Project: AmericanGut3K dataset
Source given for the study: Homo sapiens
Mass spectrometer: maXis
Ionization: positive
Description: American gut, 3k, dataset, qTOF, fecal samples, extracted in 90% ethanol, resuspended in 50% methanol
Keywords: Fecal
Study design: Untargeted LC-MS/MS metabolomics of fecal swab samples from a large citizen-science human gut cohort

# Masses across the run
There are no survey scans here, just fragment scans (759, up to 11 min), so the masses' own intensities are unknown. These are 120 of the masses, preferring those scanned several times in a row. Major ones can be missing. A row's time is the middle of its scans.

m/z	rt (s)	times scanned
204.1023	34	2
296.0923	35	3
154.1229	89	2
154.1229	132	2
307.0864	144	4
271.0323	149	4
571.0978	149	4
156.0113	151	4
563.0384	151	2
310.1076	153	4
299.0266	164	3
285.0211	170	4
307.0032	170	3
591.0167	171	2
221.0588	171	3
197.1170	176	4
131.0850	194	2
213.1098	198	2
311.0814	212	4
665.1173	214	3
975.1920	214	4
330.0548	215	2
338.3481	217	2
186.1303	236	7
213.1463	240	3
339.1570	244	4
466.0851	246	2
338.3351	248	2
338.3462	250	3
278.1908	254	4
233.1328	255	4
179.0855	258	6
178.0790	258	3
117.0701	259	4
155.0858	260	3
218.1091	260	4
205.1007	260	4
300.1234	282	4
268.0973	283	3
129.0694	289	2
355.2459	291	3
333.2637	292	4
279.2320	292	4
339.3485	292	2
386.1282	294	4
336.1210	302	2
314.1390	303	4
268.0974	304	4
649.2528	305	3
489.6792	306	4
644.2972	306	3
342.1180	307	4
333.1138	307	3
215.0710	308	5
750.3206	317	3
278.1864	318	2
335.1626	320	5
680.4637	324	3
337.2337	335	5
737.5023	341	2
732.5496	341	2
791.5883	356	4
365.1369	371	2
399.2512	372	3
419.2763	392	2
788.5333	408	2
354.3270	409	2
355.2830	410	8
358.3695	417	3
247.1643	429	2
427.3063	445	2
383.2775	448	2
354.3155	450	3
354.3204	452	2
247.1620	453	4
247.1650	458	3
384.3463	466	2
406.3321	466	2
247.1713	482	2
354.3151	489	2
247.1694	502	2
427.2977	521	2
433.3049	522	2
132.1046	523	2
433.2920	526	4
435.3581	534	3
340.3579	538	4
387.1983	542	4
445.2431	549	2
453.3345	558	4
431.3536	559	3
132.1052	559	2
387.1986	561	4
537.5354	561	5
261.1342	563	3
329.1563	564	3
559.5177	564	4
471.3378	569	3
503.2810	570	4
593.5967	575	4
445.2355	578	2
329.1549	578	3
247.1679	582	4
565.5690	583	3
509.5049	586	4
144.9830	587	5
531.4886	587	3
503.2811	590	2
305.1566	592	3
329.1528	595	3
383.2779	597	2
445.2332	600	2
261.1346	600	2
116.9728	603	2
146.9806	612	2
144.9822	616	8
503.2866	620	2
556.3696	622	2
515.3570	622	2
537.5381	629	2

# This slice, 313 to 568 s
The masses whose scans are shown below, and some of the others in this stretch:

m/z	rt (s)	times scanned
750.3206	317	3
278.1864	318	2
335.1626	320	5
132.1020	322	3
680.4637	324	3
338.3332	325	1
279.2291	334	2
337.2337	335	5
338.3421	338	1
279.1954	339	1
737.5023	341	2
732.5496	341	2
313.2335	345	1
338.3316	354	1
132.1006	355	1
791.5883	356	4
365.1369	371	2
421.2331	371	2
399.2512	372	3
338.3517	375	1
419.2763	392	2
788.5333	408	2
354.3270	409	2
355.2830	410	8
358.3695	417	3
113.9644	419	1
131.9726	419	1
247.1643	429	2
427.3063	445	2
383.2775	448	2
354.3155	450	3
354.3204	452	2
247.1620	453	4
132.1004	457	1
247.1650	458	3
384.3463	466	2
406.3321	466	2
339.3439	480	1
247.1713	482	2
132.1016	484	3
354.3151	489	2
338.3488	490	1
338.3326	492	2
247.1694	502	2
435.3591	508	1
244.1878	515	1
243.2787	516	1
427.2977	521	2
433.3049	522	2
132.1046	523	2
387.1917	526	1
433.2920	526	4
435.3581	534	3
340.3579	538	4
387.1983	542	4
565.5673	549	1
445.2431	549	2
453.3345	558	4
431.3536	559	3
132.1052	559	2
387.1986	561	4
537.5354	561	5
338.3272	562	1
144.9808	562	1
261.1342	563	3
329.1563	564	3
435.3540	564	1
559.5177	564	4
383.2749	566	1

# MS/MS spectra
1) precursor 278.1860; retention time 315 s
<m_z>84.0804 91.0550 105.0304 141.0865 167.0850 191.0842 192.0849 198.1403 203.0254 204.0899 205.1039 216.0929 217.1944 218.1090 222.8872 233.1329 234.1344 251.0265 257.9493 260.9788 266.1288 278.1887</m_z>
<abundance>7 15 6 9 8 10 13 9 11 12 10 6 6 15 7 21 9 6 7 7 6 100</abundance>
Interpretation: Small ions: 91.0550 C7H7+, 84.0804 C5H10N+.

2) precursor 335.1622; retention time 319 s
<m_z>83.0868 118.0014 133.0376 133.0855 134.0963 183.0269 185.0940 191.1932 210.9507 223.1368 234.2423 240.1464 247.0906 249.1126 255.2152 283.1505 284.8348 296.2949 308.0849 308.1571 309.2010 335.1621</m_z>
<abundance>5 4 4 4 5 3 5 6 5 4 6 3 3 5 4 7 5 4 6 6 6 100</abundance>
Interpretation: Ion formula probably C20H24NaO3+. Another ion of the same compound would help confirm this.

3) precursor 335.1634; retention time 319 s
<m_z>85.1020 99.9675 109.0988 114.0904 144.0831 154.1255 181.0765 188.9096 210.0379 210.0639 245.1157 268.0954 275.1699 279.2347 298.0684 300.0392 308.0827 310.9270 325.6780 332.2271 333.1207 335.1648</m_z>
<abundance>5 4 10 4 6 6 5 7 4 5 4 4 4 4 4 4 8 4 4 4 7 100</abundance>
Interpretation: Ion formula probably C17H28NaO3S+. Another ion of the same compound would help confirm this.

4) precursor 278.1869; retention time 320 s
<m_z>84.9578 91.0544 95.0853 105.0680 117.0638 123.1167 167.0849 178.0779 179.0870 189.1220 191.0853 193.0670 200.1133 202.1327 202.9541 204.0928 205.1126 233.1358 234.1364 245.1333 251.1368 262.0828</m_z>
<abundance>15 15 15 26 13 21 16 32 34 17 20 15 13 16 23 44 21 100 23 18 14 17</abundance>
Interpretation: Small ions: 123.1167 C9H15+, 95.0853 C7H11+, 91.0544 C7H7+.

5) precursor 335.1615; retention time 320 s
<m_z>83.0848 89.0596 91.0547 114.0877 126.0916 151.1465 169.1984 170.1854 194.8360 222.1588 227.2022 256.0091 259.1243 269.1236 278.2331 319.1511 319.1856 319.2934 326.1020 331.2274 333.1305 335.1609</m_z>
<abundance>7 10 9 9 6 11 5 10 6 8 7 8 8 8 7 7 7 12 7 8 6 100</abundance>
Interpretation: Ion formula probably C20H24NaO3+. Another ion of the same compound would help confirm this.

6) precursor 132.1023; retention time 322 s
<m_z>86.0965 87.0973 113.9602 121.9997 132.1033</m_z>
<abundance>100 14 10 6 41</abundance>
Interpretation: Likely formula C6H13NO2 ([M+H]+, ion C6H14NO2+). Likely class: Carboxylic acids and derivatives.
Assigned peaks:
- m/z 86.0965 C5H12N+ (loss of CH2O2)
Chance of each structure for C6H13NO2 [M+H]+:
- 31% Leucine, CC(C)CC(N)C(=O)O
- 7% Isoleucine, CCC(C)C(N)C(=O)O
- 62% not listed

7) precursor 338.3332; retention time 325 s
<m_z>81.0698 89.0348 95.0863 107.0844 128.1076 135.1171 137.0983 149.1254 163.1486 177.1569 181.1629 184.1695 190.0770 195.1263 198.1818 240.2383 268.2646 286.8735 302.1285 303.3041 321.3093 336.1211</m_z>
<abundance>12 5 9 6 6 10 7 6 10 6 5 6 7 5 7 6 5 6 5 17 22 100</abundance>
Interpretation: Small ions: 135.1171 C10H15+, 128.1076 C7H14NO+, 95.0863 C7H11+, 81.0698 C6H9+.

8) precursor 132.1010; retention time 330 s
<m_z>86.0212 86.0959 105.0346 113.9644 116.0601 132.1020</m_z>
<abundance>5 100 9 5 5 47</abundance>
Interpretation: Likely formula C6H13NO2 ([M+H]+, ion C6H14NO2+). A better scan would help confirm this.
Assigned peaks:
- m/z 86.0959 C5H12N+ (loss of CH2O2)
- m/z 132.1020 C6H14NO2+ precursor
Chance of each structure for C6H13NO2 [M+H]+:
- 44% Leucine, CC(C)CC(N)C(=O)O
- 5% Isoleucine, CCC(C)C(N)C(=O)O
- 51% not listed

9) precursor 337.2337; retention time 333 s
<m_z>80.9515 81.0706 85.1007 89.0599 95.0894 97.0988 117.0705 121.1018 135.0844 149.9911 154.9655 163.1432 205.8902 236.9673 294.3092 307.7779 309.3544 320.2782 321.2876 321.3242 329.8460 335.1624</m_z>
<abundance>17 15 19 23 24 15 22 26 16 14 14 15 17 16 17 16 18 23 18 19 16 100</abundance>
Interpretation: Ion formula probably C18H34NaO4+. A better scan would help confirm this.

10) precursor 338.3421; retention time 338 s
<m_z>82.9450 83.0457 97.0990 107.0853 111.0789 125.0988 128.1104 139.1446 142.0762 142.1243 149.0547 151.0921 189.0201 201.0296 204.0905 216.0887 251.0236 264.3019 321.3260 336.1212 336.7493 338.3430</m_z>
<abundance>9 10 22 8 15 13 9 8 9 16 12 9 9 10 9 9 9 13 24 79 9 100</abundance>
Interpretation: Ion formula probably C22H44NO+. This spectrum alone may not be enough to confirm it. Much of the strong signal is not assigned to this ion.

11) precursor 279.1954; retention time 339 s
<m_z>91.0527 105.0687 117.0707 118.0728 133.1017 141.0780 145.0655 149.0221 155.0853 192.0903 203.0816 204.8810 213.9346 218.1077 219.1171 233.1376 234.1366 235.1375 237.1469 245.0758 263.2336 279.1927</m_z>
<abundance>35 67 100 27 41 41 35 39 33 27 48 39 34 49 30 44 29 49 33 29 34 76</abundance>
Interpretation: Likely formula C17H26O3 ([M+H]+, ion C17H27O3+).

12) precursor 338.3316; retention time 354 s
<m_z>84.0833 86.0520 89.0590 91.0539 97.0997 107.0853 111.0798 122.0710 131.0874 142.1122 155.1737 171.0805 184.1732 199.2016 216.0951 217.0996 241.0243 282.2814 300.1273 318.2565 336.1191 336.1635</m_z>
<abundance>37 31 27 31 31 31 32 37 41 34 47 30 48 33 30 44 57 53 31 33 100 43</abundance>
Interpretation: Small ions: 107.0853 C8H11+, 91.0539 C7H7+, 89.0590 C4H9O2+.

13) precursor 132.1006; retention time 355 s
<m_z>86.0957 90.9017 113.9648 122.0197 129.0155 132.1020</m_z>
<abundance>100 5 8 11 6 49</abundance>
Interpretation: Losses from the precursor: CH2O2 to 86.0957. Small ions: 86.0957 C5H12N+.

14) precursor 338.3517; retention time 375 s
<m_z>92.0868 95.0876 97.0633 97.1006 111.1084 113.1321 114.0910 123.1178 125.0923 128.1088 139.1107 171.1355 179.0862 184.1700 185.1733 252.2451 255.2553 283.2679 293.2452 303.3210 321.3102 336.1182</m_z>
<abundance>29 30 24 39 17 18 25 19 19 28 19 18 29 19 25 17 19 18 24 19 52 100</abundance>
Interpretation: Small ions: 113.1321 C8H17+, 97.1006 C7H13+.

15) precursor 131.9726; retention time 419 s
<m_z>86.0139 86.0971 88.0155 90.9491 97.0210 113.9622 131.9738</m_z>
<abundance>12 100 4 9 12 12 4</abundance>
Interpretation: Losses from the precursor: H2O to 113.9622.

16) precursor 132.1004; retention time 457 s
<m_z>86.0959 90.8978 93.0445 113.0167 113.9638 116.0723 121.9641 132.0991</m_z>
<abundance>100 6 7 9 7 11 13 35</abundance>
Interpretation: Losses from the precursor: CH2O2 to 86.0959. Small ions: 86.0959 C5H12N+.

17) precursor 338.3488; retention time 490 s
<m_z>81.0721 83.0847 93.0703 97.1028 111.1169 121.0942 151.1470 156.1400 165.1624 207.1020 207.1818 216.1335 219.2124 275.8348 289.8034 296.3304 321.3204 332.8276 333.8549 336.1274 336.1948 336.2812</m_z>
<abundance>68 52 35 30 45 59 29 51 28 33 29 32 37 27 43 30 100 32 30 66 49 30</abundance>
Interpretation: Losses from the precursor: NH3 to 321.3204. Small ions: 111.1169 C8H15+, 93.0703 C7H9+, 83.0847 C6H11+.

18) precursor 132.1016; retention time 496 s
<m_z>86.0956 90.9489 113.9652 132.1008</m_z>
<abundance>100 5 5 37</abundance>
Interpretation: Likely formula C6H13NO2 ([M+H]+, ion C6H14NO2+). Likely class: Carboxylic acids and derivatives.
Assigned peaks:
- m/z 86.0956 C5H12N+ (loss of CH2O2)
- m/z 132.1008 C6H14NO2+ precursor

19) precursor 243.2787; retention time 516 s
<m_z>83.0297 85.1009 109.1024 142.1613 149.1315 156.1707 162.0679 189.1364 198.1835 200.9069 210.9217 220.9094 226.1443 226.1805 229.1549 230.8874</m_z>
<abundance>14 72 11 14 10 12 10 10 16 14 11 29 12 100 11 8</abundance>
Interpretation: Small ions: 85.1009 C6H13+.

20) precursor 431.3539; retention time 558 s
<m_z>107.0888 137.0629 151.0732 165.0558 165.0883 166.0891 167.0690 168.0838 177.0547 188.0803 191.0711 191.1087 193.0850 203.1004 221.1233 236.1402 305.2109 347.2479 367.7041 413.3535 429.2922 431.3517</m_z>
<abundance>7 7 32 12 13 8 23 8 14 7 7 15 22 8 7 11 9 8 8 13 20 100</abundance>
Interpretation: The ion is C28H47O3+. A better scan would help confirm this.

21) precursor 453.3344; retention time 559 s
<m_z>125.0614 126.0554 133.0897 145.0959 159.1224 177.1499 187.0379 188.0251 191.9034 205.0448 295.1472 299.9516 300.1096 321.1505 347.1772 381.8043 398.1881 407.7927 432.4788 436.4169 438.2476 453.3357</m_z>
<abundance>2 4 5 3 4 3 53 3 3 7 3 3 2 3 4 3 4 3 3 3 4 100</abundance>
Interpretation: Ion formula probably C30H45O3+. A better scan would help confirm this.
Assigned peaks:
- m/z 187.0379 C11H7O3+
- m/z 453.3357 C30H45O3+ precursor

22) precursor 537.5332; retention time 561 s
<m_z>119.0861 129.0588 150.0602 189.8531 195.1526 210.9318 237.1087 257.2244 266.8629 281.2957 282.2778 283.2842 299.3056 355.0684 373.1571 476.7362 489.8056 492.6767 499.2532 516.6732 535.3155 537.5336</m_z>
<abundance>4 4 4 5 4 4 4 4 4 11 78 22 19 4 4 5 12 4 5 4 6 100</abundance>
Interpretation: Tentatively N-[2-(hexadecanoylamino)ethyl]hexadecanamide, CCCCCCCCCCCCCCCC(=O)NCCNC(=O)CCCCCCCCCCCCCCC or a related isomer (C34H68N2O2, [M+H]+). A better scan would help confirm this.
Assigned peaks:
- m/z 119.0861 C9H11+
- m/z 257.2244 C19H29+
- m/z 281.2957 C18H37N2+
- m/z 282.2778 C18H36NO+
- m/z 299.3056 C18H39N2O+
- m/z 537.5336 C34H69N2O2+ precursor

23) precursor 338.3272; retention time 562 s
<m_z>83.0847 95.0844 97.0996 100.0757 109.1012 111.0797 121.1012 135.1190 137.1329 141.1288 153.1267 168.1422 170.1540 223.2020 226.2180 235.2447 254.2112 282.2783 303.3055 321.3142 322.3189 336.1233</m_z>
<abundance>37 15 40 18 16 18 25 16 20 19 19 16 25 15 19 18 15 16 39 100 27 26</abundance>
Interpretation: Small ions: 137.1329 C10H17+, 121.1012 C9H13+, 109.1012 C8H13+, 83.0847 C6H11+.

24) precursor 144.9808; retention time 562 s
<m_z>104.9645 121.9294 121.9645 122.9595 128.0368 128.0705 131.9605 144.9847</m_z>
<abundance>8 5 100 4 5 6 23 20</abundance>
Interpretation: Likely inorganic or metal-containing ion.

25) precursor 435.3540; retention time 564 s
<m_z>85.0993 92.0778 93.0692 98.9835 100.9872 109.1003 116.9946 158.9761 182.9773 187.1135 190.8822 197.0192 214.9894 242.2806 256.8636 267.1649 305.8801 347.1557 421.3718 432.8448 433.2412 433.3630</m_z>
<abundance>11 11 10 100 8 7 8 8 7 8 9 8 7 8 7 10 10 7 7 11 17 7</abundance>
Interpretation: Small ions: 109.1003 C8H13+, 93.0692 C7H9+.

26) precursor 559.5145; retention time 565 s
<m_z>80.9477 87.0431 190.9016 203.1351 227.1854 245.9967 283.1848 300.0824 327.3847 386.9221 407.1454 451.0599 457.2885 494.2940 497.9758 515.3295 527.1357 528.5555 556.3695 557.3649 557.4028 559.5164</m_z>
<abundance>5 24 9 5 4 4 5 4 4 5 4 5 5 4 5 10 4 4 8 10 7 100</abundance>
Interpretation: Comes out with scan 22, and the two masses fit one molecule, C34H68N2O2, as [M+H]+ there and [M+Na]+ here. So this ion is probably C34H68N2NaO2+.

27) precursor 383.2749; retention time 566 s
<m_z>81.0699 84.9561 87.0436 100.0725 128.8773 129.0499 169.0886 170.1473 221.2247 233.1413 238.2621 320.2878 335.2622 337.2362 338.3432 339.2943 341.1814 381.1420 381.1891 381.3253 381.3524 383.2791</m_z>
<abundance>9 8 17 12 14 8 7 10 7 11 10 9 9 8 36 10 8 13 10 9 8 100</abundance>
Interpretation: Small ions: 87.0436 C4H7O2+, 81.0699 C6H9+.

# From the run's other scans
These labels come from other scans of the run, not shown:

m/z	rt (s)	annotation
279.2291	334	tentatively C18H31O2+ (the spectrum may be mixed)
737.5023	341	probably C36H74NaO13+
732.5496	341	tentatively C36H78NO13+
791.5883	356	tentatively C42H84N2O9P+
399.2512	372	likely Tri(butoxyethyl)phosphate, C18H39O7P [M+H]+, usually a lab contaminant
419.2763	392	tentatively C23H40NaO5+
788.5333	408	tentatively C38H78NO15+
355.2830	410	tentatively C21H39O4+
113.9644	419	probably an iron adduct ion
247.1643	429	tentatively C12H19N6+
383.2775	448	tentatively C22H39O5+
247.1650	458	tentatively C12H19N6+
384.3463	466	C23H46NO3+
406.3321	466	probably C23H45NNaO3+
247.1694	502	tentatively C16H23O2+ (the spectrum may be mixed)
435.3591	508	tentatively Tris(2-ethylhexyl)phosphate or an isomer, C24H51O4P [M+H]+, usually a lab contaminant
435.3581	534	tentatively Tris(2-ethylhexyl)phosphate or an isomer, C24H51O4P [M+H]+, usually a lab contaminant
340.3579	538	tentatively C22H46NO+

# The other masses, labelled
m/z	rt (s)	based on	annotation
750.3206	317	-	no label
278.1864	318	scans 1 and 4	no label
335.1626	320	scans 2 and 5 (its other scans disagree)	tentatively C20H24NaO3+
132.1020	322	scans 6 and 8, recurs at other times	probably C6H13NO2 [M+H]+ (perhaps background, or a peak's tail)
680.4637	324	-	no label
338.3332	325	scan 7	no label
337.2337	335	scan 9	tentatively C18H34NaO4+
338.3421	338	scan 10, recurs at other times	tentatively C22H44NO+ (the spectrum may be mixed) (perhaps background, or a peak's tail)
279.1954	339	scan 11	probably C17H26O3 [M+H]+
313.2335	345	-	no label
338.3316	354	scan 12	no label
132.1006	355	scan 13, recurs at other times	no label (perhaps background, or a peak's tail)
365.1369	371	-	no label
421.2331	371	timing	probably [M+Na]+ of the molecule that gives 399.2512 (likely Tri(butoxyethyl)phosphate), usually a lab contaminant
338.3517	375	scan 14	no label
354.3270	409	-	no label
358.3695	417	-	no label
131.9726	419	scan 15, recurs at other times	no label (perhaps background, or a peak's tail)
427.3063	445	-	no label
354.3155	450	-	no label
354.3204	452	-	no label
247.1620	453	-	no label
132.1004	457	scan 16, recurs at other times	no label (perhaps background, or a peak's tail)
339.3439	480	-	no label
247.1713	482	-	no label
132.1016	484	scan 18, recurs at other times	probably C6H13NO2 [M+H]+ (perhaps background, or a peak's tail)
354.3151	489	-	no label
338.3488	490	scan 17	no label
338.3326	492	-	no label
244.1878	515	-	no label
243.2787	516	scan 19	no label
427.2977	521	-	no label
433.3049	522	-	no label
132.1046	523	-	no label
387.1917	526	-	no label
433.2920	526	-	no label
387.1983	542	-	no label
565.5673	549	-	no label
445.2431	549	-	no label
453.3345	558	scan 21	tentatively C30H45O3+
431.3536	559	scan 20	probably C28H47O3+
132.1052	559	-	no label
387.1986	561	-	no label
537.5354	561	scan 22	tentatively N-[2-(hexadecanoylamino)ethyl]hexadecanamide or an isomer, C34H68N2O2 [M+H]+, usually a lab contaminant
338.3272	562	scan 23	no label
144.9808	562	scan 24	probably an inorganic or metal-containing ion
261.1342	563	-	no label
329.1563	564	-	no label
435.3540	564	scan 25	no label
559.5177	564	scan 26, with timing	probably [M+Na]+ of the molecule that gives 537.5354 (tentatively N-[2-(hexadecanoylamino)ethyl]hexadecanamide or an isomer), usually a lab contaminant
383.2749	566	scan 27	no label

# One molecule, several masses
- At 372 s, 2 masses probably come from one molecule, likely Tri(butoxyethyl)phosphate (C18H39O7P), usually a lab contaminant: 399.2512 [M+H]+ and 421.2331 [M+Na]+.
- At 561 s, 2 masses probably come from one molecule, tentatively N-[2-(hexadecanoylamino)ethyl]hexadecanamide or an isomer (C34H68N2O2), usually a lab contaminant: 537.5354 [M+H]+ and 559.5177 [M+Na]+.